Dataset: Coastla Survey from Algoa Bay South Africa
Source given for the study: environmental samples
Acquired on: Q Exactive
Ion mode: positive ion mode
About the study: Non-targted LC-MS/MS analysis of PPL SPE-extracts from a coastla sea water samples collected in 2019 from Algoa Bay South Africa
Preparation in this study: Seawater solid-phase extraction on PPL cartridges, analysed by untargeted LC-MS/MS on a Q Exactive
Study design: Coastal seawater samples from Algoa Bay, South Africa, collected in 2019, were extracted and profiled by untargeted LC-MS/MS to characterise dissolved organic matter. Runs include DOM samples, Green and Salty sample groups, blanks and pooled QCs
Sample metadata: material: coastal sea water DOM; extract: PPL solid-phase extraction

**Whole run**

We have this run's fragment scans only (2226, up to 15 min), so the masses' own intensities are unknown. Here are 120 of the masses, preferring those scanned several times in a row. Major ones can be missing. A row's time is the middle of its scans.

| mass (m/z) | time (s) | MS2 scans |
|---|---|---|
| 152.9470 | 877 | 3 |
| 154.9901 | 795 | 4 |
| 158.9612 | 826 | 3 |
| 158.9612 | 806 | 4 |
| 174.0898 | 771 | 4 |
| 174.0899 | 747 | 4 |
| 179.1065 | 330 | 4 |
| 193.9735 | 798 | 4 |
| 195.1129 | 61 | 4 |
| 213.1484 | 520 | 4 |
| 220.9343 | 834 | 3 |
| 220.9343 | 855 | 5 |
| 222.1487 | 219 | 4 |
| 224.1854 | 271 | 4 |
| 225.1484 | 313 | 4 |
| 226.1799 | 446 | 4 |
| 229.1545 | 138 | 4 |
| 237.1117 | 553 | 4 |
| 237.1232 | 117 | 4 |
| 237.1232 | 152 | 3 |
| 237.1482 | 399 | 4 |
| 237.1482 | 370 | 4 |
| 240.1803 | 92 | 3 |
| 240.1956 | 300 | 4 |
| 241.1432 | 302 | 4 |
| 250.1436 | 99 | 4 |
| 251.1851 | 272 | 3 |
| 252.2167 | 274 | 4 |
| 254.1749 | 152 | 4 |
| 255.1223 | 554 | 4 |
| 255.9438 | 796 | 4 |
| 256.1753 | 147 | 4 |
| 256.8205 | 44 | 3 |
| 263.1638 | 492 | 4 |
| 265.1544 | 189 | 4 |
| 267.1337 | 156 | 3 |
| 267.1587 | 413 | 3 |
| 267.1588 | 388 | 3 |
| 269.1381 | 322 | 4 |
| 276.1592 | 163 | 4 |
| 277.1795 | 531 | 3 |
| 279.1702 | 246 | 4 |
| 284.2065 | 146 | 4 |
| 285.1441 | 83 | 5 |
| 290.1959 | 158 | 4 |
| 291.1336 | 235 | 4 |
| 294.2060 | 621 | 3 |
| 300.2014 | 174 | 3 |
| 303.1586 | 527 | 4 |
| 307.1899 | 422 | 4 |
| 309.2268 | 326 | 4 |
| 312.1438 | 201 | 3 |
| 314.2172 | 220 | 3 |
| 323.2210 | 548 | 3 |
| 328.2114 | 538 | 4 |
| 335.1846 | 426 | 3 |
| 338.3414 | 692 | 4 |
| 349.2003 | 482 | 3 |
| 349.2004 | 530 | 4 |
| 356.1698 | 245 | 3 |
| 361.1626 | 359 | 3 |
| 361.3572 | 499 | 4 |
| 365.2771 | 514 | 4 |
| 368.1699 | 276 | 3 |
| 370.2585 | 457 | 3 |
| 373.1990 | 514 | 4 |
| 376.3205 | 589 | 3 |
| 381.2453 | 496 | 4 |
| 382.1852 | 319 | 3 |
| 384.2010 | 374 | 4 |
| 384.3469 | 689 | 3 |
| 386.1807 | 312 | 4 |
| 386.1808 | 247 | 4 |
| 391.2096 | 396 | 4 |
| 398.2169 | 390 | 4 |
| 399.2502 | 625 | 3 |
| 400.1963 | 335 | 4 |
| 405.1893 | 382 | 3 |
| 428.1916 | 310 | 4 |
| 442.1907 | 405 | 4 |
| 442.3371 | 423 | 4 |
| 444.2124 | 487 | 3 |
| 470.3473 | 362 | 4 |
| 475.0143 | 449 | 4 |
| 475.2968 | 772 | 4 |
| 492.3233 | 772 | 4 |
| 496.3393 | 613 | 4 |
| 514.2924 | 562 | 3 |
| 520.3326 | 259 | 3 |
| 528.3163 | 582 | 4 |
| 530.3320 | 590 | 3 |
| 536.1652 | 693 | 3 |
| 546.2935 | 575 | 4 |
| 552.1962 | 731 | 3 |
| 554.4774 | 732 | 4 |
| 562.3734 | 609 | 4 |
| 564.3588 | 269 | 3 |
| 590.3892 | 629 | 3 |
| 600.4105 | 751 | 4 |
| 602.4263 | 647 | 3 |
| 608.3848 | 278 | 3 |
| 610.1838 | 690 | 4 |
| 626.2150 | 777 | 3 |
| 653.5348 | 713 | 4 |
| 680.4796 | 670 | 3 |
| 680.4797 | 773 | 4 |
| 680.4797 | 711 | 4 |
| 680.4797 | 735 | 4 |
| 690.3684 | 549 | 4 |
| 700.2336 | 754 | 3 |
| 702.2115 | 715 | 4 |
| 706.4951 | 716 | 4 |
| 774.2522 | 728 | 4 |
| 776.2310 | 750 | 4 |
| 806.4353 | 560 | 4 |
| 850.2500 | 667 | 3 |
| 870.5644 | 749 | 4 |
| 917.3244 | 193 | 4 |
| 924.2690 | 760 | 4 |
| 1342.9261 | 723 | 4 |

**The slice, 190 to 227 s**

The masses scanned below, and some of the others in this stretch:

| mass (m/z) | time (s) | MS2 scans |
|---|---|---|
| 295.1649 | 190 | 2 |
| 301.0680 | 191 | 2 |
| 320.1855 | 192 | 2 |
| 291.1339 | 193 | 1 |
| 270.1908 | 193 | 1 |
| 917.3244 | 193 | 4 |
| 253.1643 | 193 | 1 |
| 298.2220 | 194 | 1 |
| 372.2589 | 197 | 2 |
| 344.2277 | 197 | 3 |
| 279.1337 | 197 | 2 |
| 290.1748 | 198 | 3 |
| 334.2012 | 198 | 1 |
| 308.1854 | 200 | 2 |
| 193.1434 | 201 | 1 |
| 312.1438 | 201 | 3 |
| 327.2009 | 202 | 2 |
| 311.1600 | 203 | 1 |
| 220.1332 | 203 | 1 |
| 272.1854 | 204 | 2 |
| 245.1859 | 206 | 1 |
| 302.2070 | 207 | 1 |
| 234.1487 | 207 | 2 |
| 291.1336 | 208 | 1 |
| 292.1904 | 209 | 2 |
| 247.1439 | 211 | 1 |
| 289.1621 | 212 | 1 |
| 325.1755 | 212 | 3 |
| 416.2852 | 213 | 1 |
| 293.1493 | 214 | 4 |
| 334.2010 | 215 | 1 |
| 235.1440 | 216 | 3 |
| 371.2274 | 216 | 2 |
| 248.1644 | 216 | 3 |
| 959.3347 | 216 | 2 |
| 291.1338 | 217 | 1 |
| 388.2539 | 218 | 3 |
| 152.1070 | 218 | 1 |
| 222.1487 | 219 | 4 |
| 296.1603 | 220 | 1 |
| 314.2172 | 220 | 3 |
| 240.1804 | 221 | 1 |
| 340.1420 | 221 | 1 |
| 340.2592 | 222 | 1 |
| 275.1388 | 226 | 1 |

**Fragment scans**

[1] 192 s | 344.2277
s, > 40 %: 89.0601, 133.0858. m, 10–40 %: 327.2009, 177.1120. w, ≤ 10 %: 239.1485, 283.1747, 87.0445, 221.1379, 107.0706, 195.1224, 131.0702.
heptaethylene glycol, OCCOCCOCCOCCOCCOCCOCCO; C14H30O8, [M+NH4]+. No standard was run.
Peak assignments:
89.0601 C4H9O2+ (*CCOCCO)
133.0858 C6H13O3+ (*CCOCCOCCO)
177.1120 C8H17O4+ (*CCOCCOCCOCCO)
Possible structures for C14H30O8 [M+NH4]+ (probability):
0.96 heptaethylene glycol, OCCOCCOCCOCCOCCOCCOCCO
0.04 none of these

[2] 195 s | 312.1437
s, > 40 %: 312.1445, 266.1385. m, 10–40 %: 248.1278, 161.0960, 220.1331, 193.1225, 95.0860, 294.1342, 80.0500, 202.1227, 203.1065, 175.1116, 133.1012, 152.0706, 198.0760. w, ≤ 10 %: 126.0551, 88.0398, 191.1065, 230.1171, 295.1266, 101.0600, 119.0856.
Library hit: 3-Pyrrolidineacetic acid, 2-carboxy-4-[(1Z,3E,5R)-5-carboxy-1-methyl-1,3-hexadien-1-yl]-, (2S,3S,4S)-; C15H21NO6; [M+H]+; CC(=CC=CC(C)C(=O)O)C1CNC(C(=O)O)C1CC(=O)O. Regioisomers cannot be ruled out by MS2.
Peak assignments:
80.0500 C5H6N+
88.0398 C3H6NO2+
95.0860 C7H11+
119.0856 C9H11+
126.0551 C6H8NO2+
133.1012 C10H13+
152.0706 C8H10NO2+
161.0960 C11H13O+
175.1116 C12H15O+
191.1065 C12H15O2+
193.1225 C12H17O2+
198.0760 C9H12NO4+
202.1227 C13H16NO+
203.1065 C13H15O2+
220.1331 C13H18NO2+ loss of C2H4O4
248.1278 C14H18NO3+ loss of CH2O2 + H2O
266.1385 C14H20NO4+ loss of CH2O2
294.1342 C15H20NO5+ loss of H2O
312.1445 precursor

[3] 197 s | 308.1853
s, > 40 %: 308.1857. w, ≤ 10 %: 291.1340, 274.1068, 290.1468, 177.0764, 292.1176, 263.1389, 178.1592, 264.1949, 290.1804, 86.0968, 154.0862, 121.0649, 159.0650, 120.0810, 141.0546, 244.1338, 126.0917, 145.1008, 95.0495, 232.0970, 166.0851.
The ion is C17H26NO4+. This scan alone may not settle the call.

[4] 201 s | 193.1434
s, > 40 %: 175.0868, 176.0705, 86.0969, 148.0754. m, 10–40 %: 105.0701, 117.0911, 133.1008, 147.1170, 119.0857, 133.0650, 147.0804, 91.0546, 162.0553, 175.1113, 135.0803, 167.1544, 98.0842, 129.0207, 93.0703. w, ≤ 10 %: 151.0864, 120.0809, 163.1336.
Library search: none. No confident formula. By mass alone: 163.1336 C8H19O3+, 120.0809 C8H10N+, 117.0911 C6H13O2+, 86.0969 C5H12N+. Commonly read as 86.0969 (leucine or isoleucine immonium), though other structures fit.

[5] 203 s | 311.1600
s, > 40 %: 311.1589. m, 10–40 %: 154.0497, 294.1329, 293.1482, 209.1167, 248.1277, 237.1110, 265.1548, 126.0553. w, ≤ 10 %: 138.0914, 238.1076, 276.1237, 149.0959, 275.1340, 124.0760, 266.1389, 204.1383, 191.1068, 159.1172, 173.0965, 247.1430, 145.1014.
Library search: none. No confident formula. Neutral losses: H2O + NH3 to 276.1237, CH3NO to 266.1389, CH2O2 to 265.1548. By mass alone: 145.1014 C11H13+, 138.0914 C8H12NO+, 126.0553 C6H8NO2+, 124.0760 C7H10NO+.

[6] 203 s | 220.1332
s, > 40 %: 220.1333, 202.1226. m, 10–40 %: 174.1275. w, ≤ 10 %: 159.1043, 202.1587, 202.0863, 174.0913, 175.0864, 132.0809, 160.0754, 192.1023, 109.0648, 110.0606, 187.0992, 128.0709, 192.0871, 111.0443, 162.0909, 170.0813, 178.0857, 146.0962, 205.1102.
The ion is C13H18NO2+.
Peak assignments:
174.1275 C12H16N+ loss of CH2O2
202.1226 C13H16NO+ loss of H2O
220.1333 precursor

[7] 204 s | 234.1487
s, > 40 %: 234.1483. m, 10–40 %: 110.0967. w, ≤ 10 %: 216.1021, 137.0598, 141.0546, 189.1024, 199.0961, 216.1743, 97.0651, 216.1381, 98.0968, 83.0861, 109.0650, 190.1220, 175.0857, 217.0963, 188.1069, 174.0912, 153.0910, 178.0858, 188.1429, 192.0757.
The ion is C14H20NO2+.
Peak assignments:
83.0861 C6H11+
97.0651 C6H9O+
98.0968 C6H12N+
109.0650 C7H9O+
110.0967 C7H12N+
137.0598 C8H9O2+ loss of C6H11N
153.0910 C9H13O2+ loss of C5H7N
174.0912 C11H12NO+ loss of C3H8O
178.0858 C10H12NO2+ loss of C4H8
188.1069 C12H14NO+ loss of C2H6O
188.1429 C13H18N+ loss of CH2O2
216.1381 C14H18NO+ loss of H2O
234.1483 precursor

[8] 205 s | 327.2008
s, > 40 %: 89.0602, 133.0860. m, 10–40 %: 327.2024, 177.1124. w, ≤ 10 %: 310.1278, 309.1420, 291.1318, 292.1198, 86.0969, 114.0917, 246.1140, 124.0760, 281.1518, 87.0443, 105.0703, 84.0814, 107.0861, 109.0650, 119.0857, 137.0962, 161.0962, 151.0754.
This mass peaks at the same time as that of scan 1, and the two masses fit one molecule, C14H30O8, as [M+NH4]+ there and [M+H]+ here. Tentatively heptaethylene glycol, OCCOCCOCCOCCOCCOCCOCCO or a related isomer (C14H30O8, [M+H]+).
Peak assignments:
89.0602 C4H9O2+
133.0860 C6H13O3+
177.1124 C8H17O4+
327.2024 precursor
Possible structures for C14H30O8 [M+H]+ (probability):
0.13 heptaethylene glycol, OCCOCCOCCOCCOCCOCCOCCO
0.87 none of these

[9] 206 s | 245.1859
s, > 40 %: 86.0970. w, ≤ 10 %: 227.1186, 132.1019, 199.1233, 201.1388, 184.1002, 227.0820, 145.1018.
Tentatively Leucylleucine, CC(C)CC(N)C(=O)NC(CC(C)C)C(=O)O or a related isomer (C12H24N2O3, [M+H]+). Likely class: Carboxylic acids and derivatives.
Peak assignments:
86.0970 C5H12N+

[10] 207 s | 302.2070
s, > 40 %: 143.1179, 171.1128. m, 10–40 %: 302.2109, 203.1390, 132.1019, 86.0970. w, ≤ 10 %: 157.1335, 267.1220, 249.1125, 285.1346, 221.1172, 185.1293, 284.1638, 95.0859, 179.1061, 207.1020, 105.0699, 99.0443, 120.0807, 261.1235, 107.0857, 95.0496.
C14H28N3O4+; most likely C14H27N3O4 as [M+H]+. No structure assigned.
Peak assignments:
86.0970 C5H12N+
132.1019 C6H14NO2+
143.1179 C7H15N2O+
157.1335 C8H17N2O+
171.1128 C8H15N2O2+
203.1390 C9H19N2O3+ loss of C5H9NO
302.2109 precursor
Possible structures for C14H27N3O4 [M+H]+ (probability):
0.09 Ala-Val-Leu, CC(C)CC(NC(=O)C(NC(=O)C(C)N)C(C)C)C(=O)O
0.06 Ala-Val-Ile, CCC(C)C(NC(=O)C(NC(=O)C(C)N)C(C)C)C(=O)O
0.85 none of these

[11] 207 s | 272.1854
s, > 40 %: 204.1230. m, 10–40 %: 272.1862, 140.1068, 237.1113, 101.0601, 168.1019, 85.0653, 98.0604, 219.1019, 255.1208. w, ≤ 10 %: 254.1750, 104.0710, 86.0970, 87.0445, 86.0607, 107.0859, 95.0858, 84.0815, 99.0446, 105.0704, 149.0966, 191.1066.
Best ion formula, uncertain: C14H26NO4+.
Peak assignments:
84.0815 C5H10N+
85.0653 C5H9O+
86.0607 C4H8NO+
86.0970 C5H12N+
87.0445 C4H7O2+
95.0858 C7H11+
98.0604 C5H8NO+
99.0446 C5H7O2+
101.0601 C5H9O2+
104.0710 C4H10NO2+
105.0704 C8H9+
107.0859 C8H11+
140.1068 C8H14NO+
149.0966 C10H13O+
168.1019 C9H14NO2+
191.1066 C12H15O2+
204.1230 C9H18NO4+ loss of C5H8
254.1750 C14H24NO3+ loss of H2O
272.1862 precursor

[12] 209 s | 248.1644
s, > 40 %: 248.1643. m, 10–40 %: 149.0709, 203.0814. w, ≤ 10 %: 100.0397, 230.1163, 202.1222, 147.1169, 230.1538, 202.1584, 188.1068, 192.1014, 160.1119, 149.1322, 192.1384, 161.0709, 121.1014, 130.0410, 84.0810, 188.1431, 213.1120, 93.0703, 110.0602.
Best ion formula, uncertain: C15H22NO2+.

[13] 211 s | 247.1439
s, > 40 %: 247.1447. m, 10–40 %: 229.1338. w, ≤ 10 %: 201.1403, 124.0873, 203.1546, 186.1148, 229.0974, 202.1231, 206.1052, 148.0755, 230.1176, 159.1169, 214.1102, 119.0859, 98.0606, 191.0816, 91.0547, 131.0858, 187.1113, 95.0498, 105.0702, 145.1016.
The ion is C14H19N2O2+.
Peak assignments:
91.0547 C7H7+
98.0606 C5H8NO+
119.0859 C9H11+
131.0858 C10H11+
148.0755 C9H10NO+ loss of C5H9NO
159.1169 C12H15+ loss of C2H4N2O2
191.0816 C10H11N2O2+ loss of C4H8
202.1231 C13H16NO+ loss of CH3NO
203.1546 C13H19N2+ loss of CO2
229.1338 C14H17N2O+ loss of H2O
230.1176 C14H16NO2+ loss of NH3
247.1447 precursor

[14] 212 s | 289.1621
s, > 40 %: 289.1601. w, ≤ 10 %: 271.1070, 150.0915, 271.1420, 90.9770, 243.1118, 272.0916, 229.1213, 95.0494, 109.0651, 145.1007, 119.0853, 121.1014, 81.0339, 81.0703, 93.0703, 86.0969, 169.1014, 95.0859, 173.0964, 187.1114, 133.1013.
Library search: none. No confident formula. By mass alone: 169.1014 C13H13+, 150.0915 C9H12NO+, 133.1013 C10H13+, 121.1014 C9H13+, 119.0853 C9H11+, 109.0651 C7H9O+, 95.0859 C7H11+, 95.0494 C6H7O+, 93.0703 C7H9+, 86.0969 C5H12N+, 81.0703 C6H9+, 81.0339 C5H5O+. Commonly read as 86.0969 (leucine or isoleucine immonium), though other structures fit.

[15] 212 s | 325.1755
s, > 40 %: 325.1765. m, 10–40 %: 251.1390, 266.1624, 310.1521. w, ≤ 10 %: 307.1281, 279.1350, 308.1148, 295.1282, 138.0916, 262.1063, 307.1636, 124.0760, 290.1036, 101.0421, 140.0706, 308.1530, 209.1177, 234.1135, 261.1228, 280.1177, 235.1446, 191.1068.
Best ion formula, uncertain: C16H25N2O5+.
Peak assignments:
124.0760 C7H10NO+
138.0916 C8H12NO+
140.0706 C7H10NO2+
191.1068 C12H15O2+
209.1177 C12H17O3+
234.1135 C13H16NO3+ loss of C3H9NO2
235.1446 C13H19N2O2+ loss of C3H6O3
251.1390 C13H19N2O3+ loss of C3H6O2
266.1624 C14H22N2O3+•
279.1350 C14H19N2O4+ loss of C2H6O
280.1177 C14H18NO5+ loss of C2H7N
310.1521 C15H22N2O5+•
325.1765 precursor

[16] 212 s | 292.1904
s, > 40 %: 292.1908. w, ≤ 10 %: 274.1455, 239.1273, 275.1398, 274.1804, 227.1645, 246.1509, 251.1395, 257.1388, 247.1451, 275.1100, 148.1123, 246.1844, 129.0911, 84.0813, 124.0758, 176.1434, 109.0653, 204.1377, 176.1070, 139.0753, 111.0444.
C17H26NO3+; most likely C17H25NO3 as [M+H]+. No structure assigned.
Peak assignments:
84.0813 C5H10N+
109.0653 C7H9O+
111.0444 C6H7O2+
124.0758 C7H10NO+
129.0911 C7H13O2+
139.0753 C8H11O2+
148.1123 C10H14N+
176.1070 C11H14NO+
176.1434 C12H18N+
227.1645 C13H23O3+ loss of C4H3N
274.1804 C17H24NO2+ loss of H2O
292.1908 precursor

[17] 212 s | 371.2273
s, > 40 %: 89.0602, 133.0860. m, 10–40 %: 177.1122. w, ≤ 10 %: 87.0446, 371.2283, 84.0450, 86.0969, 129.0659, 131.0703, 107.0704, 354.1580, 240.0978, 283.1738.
Octaethylene glycol, OCCOCCOCCOCCOCCOCCOCCOCCO; C16H34O9, [M+H]+. No standard was run. Likely class: Organooxygen compounds.
Peak assignments:
87.0446 C4H7O2+
89.0602 C4H9O2+ (*CCOCCO)
133.0860 C6H13O3+ (*CCOCCOCCO)
177.1122 C8H17O4+ (*CCOCCOCCOCCO)
371.2283 precursor
Possible structures for C16H34O9 [M+H]+ (probability):
0.92 Octaethylene glycol, OCCOCCOCCOCCOCCOCCOCCOCCO
0.08 none of these

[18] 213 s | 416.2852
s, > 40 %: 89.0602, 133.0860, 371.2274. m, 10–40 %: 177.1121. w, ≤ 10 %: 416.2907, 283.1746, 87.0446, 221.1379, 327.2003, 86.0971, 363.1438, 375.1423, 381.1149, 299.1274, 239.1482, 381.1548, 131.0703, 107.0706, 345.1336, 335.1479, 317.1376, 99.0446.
C18H42NO9+; most likely C18H38O9 as [M+NH4]+. No structure assigned. Likely class: Organooxygen compounds.
Peak assignments:
87.0446 C4H7O2+
89.0602 C4H9O2+
133.0860 C6H13O3+
177.1121 C8H17O4+
221.1379 C10H21O5+
371.2274 C16H35O9+ loss of C2H7N
416.2907 precursor
Possible structures for C18H38O9 [M+NH4]+ (probability):
0.41 3,6,9,12,15,18,21,24-octaoxahexacosan-1-ol, CCOCCOCCOCCOCCOCCOCCOCCOCCO
0.59 none of these

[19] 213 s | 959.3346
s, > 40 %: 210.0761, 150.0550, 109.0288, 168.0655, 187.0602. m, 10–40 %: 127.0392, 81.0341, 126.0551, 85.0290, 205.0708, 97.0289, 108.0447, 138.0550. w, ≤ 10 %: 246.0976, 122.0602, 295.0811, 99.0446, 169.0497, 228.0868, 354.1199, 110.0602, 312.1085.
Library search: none. No confident formula. By mass alone: 168.0655 C8H10NO3+, 138.0550 C7H8NO2+, 127.0392 C6H7O3+, 126.0551 C6H8NO2+, 122.0602 C7H8NO+, 109.0288 C6H5O2+, 108.0447 C6H6NO+, 99.0446 C5H7O2+, 97.0289 C5H5O2+, 85.0290 C4H5O2+, 81.0341 C5H5O+.

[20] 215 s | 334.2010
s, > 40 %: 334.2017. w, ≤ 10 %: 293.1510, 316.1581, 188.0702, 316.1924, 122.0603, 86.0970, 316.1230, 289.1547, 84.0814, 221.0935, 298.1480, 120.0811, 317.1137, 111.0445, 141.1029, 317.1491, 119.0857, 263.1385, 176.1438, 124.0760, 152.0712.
C19H28NO4+; most likely C19H27NO4 as [M+H]+. No structure assigned.
Peak assignments:
84.0814 C5H10N+
86.0970 C5H12N+
111.0445 C6H7O2+
119.0857 C9H11+
120.0811 C8H10N+
122.0603 C7H8NO+
124.0760 C7H10NO+
152.0712 C8H10NO2+
176.1438 C12H18N+
188.0702 C11H10NO2+
316.1924 C19H26NO3+ loss of H2O
334.2017 precursor

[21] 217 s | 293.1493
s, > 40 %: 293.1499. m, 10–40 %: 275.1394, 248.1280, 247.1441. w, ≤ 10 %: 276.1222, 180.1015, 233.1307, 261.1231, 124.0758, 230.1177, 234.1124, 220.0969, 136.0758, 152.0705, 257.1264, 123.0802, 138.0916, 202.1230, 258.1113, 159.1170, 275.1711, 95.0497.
The ion is C15H21N2O4+.
Peak assignments:
95.0497 C6H7O+
123.0802 C8H11O+
124.0758 C7H10NO+
136.0758 C8H10NO+
138.0916 C8H12NO+
152.0705 C8H10NO2+
159.1170 C12H15+
180.1015 C10H14NO2+
202.1230 C13H16NO+ loss of C2H5NO3
220.0969 C12H14NO3+ loss of C3H7NO
230.1177 C14H16NO2+ loss of CH5NO2
234.1124 C13H16NO3+ loss of C2H5NO
247.1441 C14H19N2O2+ loss of CH2O2
248.1280 C14H18NO3+ loss of CH3NO
261.1231 C14H17N2O3+ loss of CH4O
275.1394 C15H19N2O3+ loss of H2O
293.1499 precursor

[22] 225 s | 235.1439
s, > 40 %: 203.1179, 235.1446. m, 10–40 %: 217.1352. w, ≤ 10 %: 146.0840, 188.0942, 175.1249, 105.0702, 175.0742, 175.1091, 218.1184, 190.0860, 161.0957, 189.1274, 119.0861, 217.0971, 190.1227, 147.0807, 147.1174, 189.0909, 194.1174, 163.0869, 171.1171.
The ion is C13H19N2O2+.
Peak assignments:
203.1179 C12H15N2O+ loss of CH4O
235.1446 precursor

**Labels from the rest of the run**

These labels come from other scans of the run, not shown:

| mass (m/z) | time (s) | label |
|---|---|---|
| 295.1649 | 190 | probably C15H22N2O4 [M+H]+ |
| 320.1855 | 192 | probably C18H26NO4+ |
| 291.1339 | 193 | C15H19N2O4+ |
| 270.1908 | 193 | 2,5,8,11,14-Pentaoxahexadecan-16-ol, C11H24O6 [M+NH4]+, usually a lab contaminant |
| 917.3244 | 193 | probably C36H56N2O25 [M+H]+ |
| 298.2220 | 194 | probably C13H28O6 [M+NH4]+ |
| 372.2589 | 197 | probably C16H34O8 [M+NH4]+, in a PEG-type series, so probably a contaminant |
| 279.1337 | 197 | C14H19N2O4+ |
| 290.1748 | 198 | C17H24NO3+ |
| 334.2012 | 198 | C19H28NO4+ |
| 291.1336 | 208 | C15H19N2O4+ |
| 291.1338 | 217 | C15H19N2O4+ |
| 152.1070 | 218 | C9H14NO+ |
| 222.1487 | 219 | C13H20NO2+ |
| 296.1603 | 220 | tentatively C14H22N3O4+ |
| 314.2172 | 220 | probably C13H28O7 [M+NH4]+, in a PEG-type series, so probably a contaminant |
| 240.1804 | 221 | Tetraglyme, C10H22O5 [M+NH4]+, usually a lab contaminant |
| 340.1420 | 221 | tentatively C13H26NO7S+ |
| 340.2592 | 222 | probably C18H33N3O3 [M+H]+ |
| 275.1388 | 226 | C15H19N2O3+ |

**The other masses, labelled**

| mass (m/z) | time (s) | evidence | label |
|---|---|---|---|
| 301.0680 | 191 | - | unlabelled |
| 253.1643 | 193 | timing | probably [M+H]+ of the molecule that gives 270.1908 (2,5,8,11,14-Pentaoxahexadecan-16-ol), usually a lab contaminant |
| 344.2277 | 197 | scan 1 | heptaethylene glycol, C14H30O8 [M+NH4]+, usually a lab contaminant |
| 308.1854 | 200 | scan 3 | probably C17H26NO4+ |
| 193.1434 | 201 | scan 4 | unlabelled |
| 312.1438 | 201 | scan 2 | putatively 3-Pyrrolidineacetic acid, 2-carboxy-4-[(1Z,3E,5R)-5-carboxy-1-methyl-1,3-hexadien-1-yl]-, (2S,3S,4S)-, C15H21NO6 [M+H]+ |
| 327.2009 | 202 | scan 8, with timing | probably [M+H]+ of the molecule that gives 344.2277 (heptaethylene glycol), usually a lab contaminant |
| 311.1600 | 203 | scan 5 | unlabelled |
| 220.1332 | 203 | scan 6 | C13H18NO2+ |
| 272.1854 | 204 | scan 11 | tentatively C14H26NO4+ |
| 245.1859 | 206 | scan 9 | tentatively Leucylleucine or an isomer, C12H24N2O3 [M+H]+ |
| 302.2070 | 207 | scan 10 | probably C14H27N3O4 [M+H]+ |
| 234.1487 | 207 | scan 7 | C14H20NO2+ |
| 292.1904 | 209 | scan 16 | probably C17H25NO3 [M+H]+ |
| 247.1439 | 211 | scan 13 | C14H19N2O2+ |
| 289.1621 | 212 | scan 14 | unlabelled |
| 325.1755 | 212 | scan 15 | tentatively C16H25N2O5+ |
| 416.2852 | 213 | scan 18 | probably C18H38O9 [M+NH4]+, in a PEG-type series, so probably a contaminant |
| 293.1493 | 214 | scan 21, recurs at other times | C15H21N2O4+ (perhaps background, or a peak's tail) |
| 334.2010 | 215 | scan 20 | probably C19H27NO4 [M+H]+ |
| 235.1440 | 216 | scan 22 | C13H19N2O2+ |
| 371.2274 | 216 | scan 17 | Octaethylene glycol, C16H34O9 [M+H]+, usually a lab contaminant |
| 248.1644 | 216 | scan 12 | tentatively C15H22NO2+ |
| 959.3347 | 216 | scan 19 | unlabelled |
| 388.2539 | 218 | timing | probably [M+NH4]+ of the molecule that gives 371.2274 (Octaethylene glycol), usually a lab contaminant |

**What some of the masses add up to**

- At 193 s, 2 masses probably come from one molecule, 2,5,8,11,14-Pentaoxahexadecan-16-ol (C11H24O6), usually a lab contaminant: 270.1908 [M+NH4]+ and 253.1643 [M+H]+.
- At 197 s, 2 masses probably come from one molecule, heptaethylene glycol (C14H30O8), usually a lab contaminant: 344.2277 [M+NH4]+ and 327.2009 [M+H]+.
- At 216 s, 2 masses probably come from one molecule, Octaethylene glycol (C16H34O9), usually a lab contaminant: 371.2274 [M+H]+ and 388.2539 [M+NH4]+.